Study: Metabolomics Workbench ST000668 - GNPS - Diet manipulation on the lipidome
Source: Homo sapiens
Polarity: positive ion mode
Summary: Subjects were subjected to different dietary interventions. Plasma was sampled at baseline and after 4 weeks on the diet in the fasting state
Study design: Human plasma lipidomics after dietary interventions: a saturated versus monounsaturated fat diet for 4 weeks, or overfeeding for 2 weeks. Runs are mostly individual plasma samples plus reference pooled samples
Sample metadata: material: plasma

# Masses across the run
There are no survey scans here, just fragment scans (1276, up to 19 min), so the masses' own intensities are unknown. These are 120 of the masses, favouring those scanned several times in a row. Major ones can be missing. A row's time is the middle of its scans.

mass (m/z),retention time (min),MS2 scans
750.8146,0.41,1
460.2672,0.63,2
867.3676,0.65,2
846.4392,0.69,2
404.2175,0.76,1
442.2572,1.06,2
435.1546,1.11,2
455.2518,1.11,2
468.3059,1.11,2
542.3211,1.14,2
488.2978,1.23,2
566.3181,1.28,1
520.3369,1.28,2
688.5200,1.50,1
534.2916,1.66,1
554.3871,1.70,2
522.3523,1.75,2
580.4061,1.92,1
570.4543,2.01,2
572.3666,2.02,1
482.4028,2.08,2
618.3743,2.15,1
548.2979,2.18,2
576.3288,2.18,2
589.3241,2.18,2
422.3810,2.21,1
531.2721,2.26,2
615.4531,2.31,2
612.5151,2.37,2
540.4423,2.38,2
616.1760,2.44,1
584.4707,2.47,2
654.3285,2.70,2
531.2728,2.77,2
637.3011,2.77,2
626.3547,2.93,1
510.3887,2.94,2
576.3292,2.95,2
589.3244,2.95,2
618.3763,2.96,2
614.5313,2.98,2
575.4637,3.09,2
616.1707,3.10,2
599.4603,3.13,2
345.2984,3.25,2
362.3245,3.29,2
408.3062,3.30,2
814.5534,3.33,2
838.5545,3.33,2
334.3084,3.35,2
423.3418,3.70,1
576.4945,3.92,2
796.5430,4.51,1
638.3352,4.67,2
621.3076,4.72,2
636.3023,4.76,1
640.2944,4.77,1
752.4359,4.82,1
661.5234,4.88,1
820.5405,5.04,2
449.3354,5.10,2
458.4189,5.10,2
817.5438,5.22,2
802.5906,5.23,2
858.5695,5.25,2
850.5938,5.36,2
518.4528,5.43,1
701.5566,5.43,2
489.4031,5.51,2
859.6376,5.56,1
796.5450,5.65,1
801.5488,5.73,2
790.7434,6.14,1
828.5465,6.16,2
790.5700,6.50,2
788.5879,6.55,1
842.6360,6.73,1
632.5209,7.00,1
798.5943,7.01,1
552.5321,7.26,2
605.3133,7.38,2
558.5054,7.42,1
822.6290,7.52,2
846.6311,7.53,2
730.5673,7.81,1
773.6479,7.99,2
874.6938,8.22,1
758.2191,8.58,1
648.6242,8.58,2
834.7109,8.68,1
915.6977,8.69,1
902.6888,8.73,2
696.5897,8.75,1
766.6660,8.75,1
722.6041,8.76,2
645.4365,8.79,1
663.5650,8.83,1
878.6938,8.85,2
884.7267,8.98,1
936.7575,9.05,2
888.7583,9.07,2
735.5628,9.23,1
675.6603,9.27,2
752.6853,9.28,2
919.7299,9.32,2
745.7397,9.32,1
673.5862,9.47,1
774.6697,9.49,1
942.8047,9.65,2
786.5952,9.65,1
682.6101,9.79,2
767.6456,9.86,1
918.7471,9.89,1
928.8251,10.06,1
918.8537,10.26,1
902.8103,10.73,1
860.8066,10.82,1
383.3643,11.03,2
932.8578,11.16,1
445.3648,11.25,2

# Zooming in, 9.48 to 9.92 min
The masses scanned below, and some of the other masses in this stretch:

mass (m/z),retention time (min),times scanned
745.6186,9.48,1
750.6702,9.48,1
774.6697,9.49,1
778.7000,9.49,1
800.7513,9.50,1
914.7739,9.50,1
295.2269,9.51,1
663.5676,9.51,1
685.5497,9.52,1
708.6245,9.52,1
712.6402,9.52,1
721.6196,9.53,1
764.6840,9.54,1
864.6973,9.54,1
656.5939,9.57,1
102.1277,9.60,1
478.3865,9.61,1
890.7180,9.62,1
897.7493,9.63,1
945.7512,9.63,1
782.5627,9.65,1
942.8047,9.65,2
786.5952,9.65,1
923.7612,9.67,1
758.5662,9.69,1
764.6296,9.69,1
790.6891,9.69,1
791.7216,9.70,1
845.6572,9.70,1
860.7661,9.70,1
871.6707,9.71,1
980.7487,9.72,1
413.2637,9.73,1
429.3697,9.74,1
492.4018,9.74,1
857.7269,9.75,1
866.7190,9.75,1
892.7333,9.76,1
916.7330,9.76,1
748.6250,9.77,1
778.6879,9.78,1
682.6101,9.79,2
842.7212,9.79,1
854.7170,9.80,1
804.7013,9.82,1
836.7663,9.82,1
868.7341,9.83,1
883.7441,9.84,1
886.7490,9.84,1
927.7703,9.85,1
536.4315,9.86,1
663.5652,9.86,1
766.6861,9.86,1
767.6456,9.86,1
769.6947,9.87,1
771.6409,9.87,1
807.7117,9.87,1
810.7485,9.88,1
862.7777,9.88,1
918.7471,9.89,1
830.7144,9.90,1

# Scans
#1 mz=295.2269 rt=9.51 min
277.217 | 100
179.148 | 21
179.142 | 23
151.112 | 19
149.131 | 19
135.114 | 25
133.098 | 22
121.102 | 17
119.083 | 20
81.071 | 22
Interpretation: Tentative composition C18H31O3+. A better scan would help confirm this.

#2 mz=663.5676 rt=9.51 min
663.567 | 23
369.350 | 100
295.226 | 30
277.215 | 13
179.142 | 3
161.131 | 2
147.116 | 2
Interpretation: Ion C45H75O3+, likely [M+H]+ of C45H74O3; structure open. (p = 1.00). Likely class: Steroids and steroid derivatives.
Candidates for C45H74O3 [M+H]+, with the chance of each:
  CCCCCc1oc(CCCCCCC(=O)OC2CCC3(C)C(=CCC4C3CCC3(C)C(C(C)CCCC(C)C)CCC43)C2)c(C)c1C: 0.14
  none of these: 0.86
Annotated peaks:
  663.567 = C45H75O3+ precursor
  369.350 = C27H45+
  295.226 = C18H31O3+
  277.215 = C18H29O2+

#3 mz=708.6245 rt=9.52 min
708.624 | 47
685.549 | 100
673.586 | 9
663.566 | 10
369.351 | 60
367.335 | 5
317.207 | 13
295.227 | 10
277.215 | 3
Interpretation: Ion C47H82NO3+, likely [M+NH4]+ of C47H78O3; structure open.

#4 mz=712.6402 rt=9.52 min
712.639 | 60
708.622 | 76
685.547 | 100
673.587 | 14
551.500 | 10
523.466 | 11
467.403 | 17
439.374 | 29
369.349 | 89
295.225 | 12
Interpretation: Level 3: TG 40:0 | C43H82O6 | [M+NH4]+. Only the total of carbons and double bonds is known.
Annotated peaks:
  712.639 = C43H86NO6+ precursor
  551.500 = C35H67O4+
  369.349 = C27H45+
  295.225 = C18H31O3+

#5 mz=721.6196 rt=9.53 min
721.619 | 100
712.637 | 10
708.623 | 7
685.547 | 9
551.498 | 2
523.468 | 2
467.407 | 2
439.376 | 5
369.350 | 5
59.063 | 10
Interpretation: Tentative composition C47H81N2O3+. Another ion of the same compound would help confirm this.

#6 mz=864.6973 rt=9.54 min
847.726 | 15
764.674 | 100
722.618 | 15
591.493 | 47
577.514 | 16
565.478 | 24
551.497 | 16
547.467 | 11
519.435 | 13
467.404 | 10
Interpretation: Tentative composition C55H94NO6+. A better scan would help confirm this. (p = 0.58).
Annotated peaks:
  764.674 = C47H90NO6+
  722.618 = C48H82O4+•
  591.493 = C37H67O5+
  577.514 = C37H69O4+
  565.478 = C35H65O5+
  547.467 = C35H63O4+

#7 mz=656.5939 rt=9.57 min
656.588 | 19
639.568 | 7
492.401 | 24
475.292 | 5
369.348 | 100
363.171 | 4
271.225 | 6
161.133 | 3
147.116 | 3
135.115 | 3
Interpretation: Ion C43H78NO3+, likely [M+NH4]+ of C43H74O3; structure open.

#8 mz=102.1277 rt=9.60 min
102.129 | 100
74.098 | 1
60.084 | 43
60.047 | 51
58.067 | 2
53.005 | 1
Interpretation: Tentative composition C6H16N+.

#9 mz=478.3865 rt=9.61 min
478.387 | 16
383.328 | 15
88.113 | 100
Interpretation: Tentative composition C29H52NO4+.

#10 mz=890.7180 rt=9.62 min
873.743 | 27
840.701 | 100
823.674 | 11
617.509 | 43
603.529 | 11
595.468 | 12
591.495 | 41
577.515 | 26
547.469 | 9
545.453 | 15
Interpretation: Tentative composition C57H96NO6+. (p = 0.89).
Annotated peaks:
  840.701 = C53H94NO6+
  823.674 = C53H91O6+
  617.509 = C39H69O5+
  595.468 = C39H63O4+
  591.495 = C37H67O5+
  577.515 = C37H69O4+
  547.469 = C35H63O4+
  545.453 = C35H61O4+

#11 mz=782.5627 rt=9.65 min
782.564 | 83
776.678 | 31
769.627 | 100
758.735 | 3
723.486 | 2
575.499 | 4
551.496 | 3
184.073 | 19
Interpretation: Tentative composition C44H81NO8P+. A better scan would help confirm this. Some main peaks are unassigned, so the spectrum may be mixed.

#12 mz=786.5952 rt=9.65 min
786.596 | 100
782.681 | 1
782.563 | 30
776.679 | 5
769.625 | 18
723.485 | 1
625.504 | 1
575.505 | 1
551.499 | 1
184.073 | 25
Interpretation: [M+H]+ of PC 36:2, C44H84NO8P (rule-based lipid annotation).
Annotated peaks:
  786.596 = C44H85NO8P+ precursor
  184.073 = C5H15NO4P+

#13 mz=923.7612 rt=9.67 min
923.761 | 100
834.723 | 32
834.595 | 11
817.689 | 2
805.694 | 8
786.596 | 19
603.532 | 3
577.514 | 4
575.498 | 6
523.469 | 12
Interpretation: Tentative composition C57H104NaO7+.
Annotated peaks:
  923.761 = C57H104NaO7+ precursor
  577.514 = C35H70NaO4+
  575.498 = C35H68NaO4+

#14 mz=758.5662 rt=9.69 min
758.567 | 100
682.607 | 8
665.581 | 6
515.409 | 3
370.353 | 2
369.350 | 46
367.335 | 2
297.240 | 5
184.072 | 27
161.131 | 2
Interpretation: PC 34:2, C42H80NO8P, [M+H]+; phosphatidylcholine by its class-specific fragments.
Annotated peaks:
  758.567 = C42H81NO8P+ precursor
  369.350 = C27H45+
  367.335 = C27H43+
  297.240 = C18H33O3+
  184.072 = C5H15NO4P+

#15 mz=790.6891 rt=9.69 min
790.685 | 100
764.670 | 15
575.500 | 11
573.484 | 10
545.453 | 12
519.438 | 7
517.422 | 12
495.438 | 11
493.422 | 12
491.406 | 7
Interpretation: Composition C49H92NO6+; not identified further. (p = 1.00). Likely class: Glycerolipids.
Annotated peaks:
  790.685 = C49H92NO6+ precursor
  764.670 = C47H90NO6+
  575.500 = C37H67O4+
  573.484 = C37H65O4+
  545.453 = C35H61O4+
  519.438 = C33H59O4+
  517.422 = C33H57O4+
  495.438 = C31H59O4+
  493.422 = C31H57O4+
  491.406 = C31H55O4+

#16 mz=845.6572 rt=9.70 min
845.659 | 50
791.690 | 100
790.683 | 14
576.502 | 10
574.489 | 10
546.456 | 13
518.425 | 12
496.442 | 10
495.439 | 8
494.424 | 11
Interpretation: Tentative composition C53H90NaO6+. Another ion of the same compound would help confirm this. Some main peaks are unassigned, so the spectrum may be mixed.

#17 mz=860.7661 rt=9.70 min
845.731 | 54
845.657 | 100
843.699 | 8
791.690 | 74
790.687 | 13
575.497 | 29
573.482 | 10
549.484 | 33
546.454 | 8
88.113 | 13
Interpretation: Tentative composition C54H102NO6+. Some main peaks are unassigned, so the spectrum may be mixed.

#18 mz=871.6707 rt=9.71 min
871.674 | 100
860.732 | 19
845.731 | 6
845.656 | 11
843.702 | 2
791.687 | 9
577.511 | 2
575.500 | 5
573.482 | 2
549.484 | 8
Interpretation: Tentative composition C55H92NaO6+. Another ion of the same compound would help confirm this.

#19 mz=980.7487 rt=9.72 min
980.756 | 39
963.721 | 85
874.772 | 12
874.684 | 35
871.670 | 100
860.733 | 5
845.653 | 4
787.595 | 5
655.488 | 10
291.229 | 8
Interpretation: Tentative composition C58H103NNaO9+. Another ion of the same compound would help confirm this. (p = 0.55).
Annotated peaks:
  980.756 = C58H103NNaO9+ precursor
  963.721 = C58H100NaO9+
  860.733 = C53H98NO7+
  291.229 = C17H32NaO2+

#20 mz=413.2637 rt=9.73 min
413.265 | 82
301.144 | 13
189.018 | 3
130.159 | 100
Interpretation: Tentative composition C22H33N6O2+. (p = 0.51).
Annotated peaks:
  413.265 = C22H33N6O2+ precursor
  130.159 = C8H20N+

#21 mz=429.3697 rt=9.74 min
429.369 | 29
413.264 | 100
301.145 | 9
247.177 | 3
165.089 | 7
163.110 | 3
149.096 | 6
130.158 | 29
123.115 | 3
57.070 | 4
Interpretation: Tentative composition C29H49O2+. A better scan would help confirm this. Some main peaks are unassigned, so the spectrum may be mixed.

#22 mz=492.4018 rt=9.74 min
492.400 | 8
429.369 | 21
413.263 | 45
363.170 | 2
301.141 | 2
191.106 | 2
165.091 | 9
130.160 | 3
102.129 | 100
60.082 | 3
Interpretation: Tentative composition C30H54NO4+. A better scan would help confirm this.

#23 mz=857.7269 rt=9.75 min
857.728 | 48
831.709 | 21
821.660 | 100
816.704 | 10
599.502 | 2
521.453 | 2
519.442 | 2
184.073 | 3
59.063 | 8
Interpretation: Tentative composition C53H97N2O6+. Another ion of the same compound would help confirm this. Some main peaks are unassigned, so the spectrum may be mixed.

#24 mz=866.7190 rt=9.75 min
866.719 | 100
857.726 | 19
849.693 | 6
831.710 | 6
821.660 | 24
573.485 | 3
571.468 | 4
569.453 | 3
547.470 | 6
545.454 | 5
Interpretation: Composition C55H96NO6+; not identified further. (p = 0.99). Likely class: Glycerolipids.
Annotated peaks:
  866.719 = C55H96NO6+ precursor
  849.693 = C55H93O6+
  831.710 = C55H93NO4+•
  821.660 = C53H89O6+
  573.485 = C37H65O4+
  571.468 = C37H63O4+
  569.453 = C37H61O4+
  547.470 = C35H63O4+
  545.454 = C35H61O4+

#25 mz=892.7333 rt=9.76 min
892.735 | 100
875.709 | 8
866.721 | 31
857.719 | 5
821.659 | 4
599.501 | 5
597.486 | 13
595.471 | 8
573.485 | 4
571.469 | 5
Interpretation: Composition C57H98NO6+; not identified further. (p = 0.99). Likely class: Glycerolipids.
Annotated peaks:
  892.735 = C57H98NO6+ precursor
  875.709 = C57H95O6+
  866.721 = C55H96NO6+
  857.719 = C57H95NO4+•
  821.659 = C53H89O6+
  599.501 = C39H67O4+
  597.486 = C39H65O4+
  595.471 = C39H63O4+
  573.485 = C37H65O4+
  571.469 = C37H63O4+

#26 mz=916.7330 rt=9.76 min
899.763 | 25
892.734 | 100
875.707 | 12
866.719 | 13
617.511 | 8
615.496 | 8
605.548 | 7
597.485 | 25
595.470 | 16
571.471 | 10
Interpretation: Tentative composition C59H98NO6+.

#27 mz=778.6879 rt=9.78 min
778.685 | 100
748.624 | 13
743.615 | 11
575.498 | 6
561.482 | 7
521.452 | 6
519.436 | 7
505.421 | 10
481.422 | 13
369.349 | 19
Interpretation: Composition C48H92NO6+; not identified further.

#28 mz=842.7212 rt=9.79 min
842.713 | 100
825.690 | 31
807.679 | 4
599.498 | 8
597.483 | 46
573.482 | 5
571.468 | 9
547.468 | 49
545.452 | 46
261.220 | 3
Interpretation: [M+NH4]+ of TG 50:5, C53H92O6 (rule-based lipid annotation).
Annotated peaks:
  842.713 = C53H96NO6+ precursor
  597.483 = C39H65O4+
  571.468 = C37H63O4+
  547.468 = C35H63O4+
  545.452 = C35H61O4+
  261.220 = C18H29O+

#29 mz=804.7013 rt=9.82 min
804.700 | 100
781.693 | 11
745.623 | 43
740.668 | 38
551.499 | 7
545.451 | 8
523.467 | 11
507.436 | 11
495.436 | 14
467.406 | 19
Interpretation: The ion is best explained as C50H94NO6+.
Annotated peaks:
  804.700 = C50H94NO6+ precursor
  740.668 = C49H88O4+•
  551.499 = C35H67O4+
  467.406 = C29H55O4+

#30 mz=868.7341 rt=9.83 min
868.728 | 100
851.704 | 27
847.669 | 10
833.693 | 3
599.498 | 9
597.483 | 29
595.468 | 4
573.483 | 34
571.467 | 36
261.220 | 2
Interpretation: Lipid: TG 52:6 (C55H94O6, [M+NH4]+).
Annotated peaks:
  868.728 = C55H98NO6+ precursor
  597.483 = C39H65O4+
  595.468 = C39H63O4+
  571.467 = C37H63O4+
  261.220 = C18H29O+

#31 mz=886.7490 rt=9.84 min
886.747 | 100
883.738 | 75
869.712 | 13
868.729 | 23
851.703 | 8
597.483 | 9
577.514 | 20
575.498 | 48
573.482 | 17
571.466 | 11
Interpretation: Composition C55H100NO7+; not identified further. A better scan would help confirm this.

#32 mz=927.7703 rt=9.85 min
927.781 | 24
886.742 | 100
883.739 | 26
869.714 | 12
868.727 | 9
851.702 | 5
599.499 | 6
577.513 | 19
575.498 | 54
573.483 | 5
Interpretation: Tentative composition C57H103N2O7+. Another ion of the same compound would help confirm this. (p = 0.89).
Annotated peaks:
  927.781 = C57H103N2O7+ precursor
  886.742 = C55H100NO7+
  883.739 = C56H99O7+
  577.513 = C32H69N2O6+
  575.498 = C32H67N2O6+
  573.483 = C32H65N2O6+

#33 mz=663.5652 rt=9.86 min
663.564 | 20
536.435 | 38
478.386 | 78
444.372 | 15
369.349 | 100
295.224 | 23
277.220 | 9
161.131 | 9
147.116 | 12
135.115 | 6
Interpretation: Ion C45H75O3+, likely [M+H]+ of C45H74O3; structure open. (p = 0.93). Likely class: Steroids and steroid derivatives.
Annotated peaks:
  663.564 = C45H75O3+ precursor
  444.372 = C33H48+•
  369.349 = C27H45+
  295.224 = C18H31O3+
  147.116 = C11H15+

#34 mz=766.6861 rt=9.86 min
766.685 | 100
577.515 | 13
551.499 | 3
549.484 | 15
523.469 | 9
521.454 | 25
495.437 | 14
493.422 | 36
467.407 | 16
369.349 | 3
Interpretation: triacylglycerol; TG 44:1; C47H88O6; [M+NH4]+.
Annotated peaks:
  766.685 = C47H92NO6+ precursor
  577.515 = C37H69O4+
  551.499 = C35H67O4+
  549.484 = C35H65O4+
  523.469 = C33H63O4+
  521.454 = C33H61O4+
  495.437 = C31H59O4+
  493.422 = C31H57O4+
  467.407 = C29H55O4+
  369.349 = C27H45+

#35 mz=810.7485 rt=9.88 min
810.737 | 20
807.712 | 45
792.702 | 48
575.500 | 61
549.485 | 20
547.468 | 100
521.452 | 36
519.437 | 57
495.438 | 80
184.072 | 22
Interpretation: Tentative composition C50H100NO6+. Some main peaks are unassigned, so the spectrum may be mixed.

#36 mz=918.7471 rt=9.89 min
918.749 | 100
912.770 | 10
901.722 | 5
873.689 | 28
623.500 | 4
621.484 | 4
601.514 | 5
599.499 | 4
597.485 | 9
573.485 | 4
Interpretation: Ion C59H100NO6+, likely [M+NH4]+ of C59H96O6; structure open. (p = 0.93). Likely class: Glycerolipids.
Annotated peaks:
  918.749 = C59H100NO6+ precursor
  901.722 = C59H97O6+
  873.689 = C57H93O6+
  623.500 = C41H67O4+
  621.484 = C41H65O4+
  601.514 = C39H69O4+
  599.499 = C39H67O4+
  597.485 = C39H65O4+
  573.485 = C37H65O4+

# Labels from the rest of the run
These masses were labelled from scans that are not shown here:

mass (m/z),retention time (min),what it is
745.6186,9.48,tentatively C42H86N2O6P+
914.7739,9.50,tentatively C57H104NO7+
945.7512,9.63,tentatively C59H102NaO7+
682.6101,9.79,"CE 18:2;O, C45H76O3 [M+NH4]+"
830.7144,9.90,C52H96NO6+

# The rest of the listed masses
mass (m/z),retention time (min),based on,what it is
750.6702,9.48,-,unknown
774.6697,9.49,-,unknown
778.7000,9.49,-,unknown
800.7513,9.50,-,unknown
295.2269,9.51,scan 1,tentatively C18H31O3+
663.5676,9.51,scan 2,probably C45H74O3 [M+H]+
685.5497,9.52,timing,probably [M+Na]+ of the molecule that gives 663.5676 (C45H74O3)
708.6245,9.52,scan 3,probably C47H78O3 [M+NH4]+
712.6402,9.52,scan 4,"TG 40:0, C43H82O6 [M+NH4]+"
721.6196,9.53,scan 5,tentatively C47H81N2O3+
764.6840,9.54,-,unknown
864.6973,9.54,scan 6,tentatively C55H94NO6+
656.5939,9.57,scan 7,probably C43H74O3 [M+NH4]+
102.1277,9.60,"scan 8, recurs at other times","tentatively C6H16N+ (perhaps background, or a peak's tail)"
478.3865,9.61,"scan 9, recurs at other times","tentatively C29H52NO4+ (perhaps background, or a peak's tail)"
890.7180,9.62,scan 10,tentatively C57H96NO6+
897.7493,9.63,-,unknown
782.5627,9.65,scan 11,tentatively C44H81NO8P+ (the spectrum may be mixed)
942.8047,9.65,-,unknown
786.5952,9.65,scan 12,"PC 36:2, C44H84NO8P [M+H]+"
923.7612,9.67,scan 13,tentatively C57H104NaO7+
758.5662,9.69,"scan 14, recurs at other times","PC 34:2, C42H80NO8P [M+H]+ (perhaps background, or a peak's tail)"
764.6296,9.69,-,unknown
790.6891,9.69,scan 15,C49H92NO6+
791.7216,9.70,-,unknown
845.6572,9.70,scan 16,tentatively C53H90NaO6+ (the spectrum may be mixed)
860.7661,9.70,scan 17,tentatively C54H102NO6+ (the spectrum may be mixed)
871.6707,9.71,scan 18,tentatively C55H92NaO6+
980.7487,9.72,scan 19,tentatively C58H103NNaO9+
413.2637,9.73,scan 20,tentatively C22H33N6O2+
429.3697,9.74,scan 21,tentatively C29H49O2+ (the spectrum may be mixed)
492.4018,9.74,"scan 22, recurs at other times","tentatively C30H54NO4+ (perhaps background, or a peak's tail)"
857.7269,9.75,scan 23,tentatively C53H97N2O6+ (the spectrum may be mixed)
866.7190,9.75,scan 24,C55H96NO6+
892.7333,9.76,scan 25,C57H98NO6+
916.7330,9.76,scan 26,tentatively C59H98NO6+
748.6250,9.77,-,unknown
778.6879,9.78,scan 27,probably C48H92NO6+
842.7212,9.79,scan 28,"TG 50:5, C53H92O6 [M+NH4]+"
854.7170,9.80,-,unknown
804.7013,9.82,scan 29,C50H94NO6+
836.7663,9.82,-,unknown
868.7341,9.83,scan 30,"TG 52:6, C55H94O6 [M+NH4]+"
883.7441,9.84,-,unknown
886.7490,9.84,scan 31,probably C55H100NO7+
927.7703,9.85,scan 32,tentatively C57H103N2O7+
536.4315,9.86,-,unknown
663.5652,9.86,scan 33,probably C45H74O3 [M+H]+
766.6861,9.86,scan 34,"TG 44:1, C47H88O6 [M+NH4]+"
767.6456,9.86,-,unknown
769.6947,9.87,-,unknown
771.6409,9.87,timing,probably [M+Na]+ of the molecule that gives 766.6861 (TG 44:1)
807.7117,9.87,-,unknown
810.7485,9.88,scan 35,tentatively C50H100NO6+ (the spectrum may be mixed)
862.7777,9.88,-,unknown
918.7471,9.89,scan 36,probably C59H96O6 [M+NH4]+

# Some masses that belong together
- At 9.51 min, 2 masses probably come from one molecule, C45H74O3: 663.5676 [M+H]+ and 685.5497 [M+Na]+.
- At 9.86 min, 2 masses probably come from one molecule, TG 44:1 (C47H88O6): 766.6861 [M+NH4]+ and 771.6409 [M+Na]+.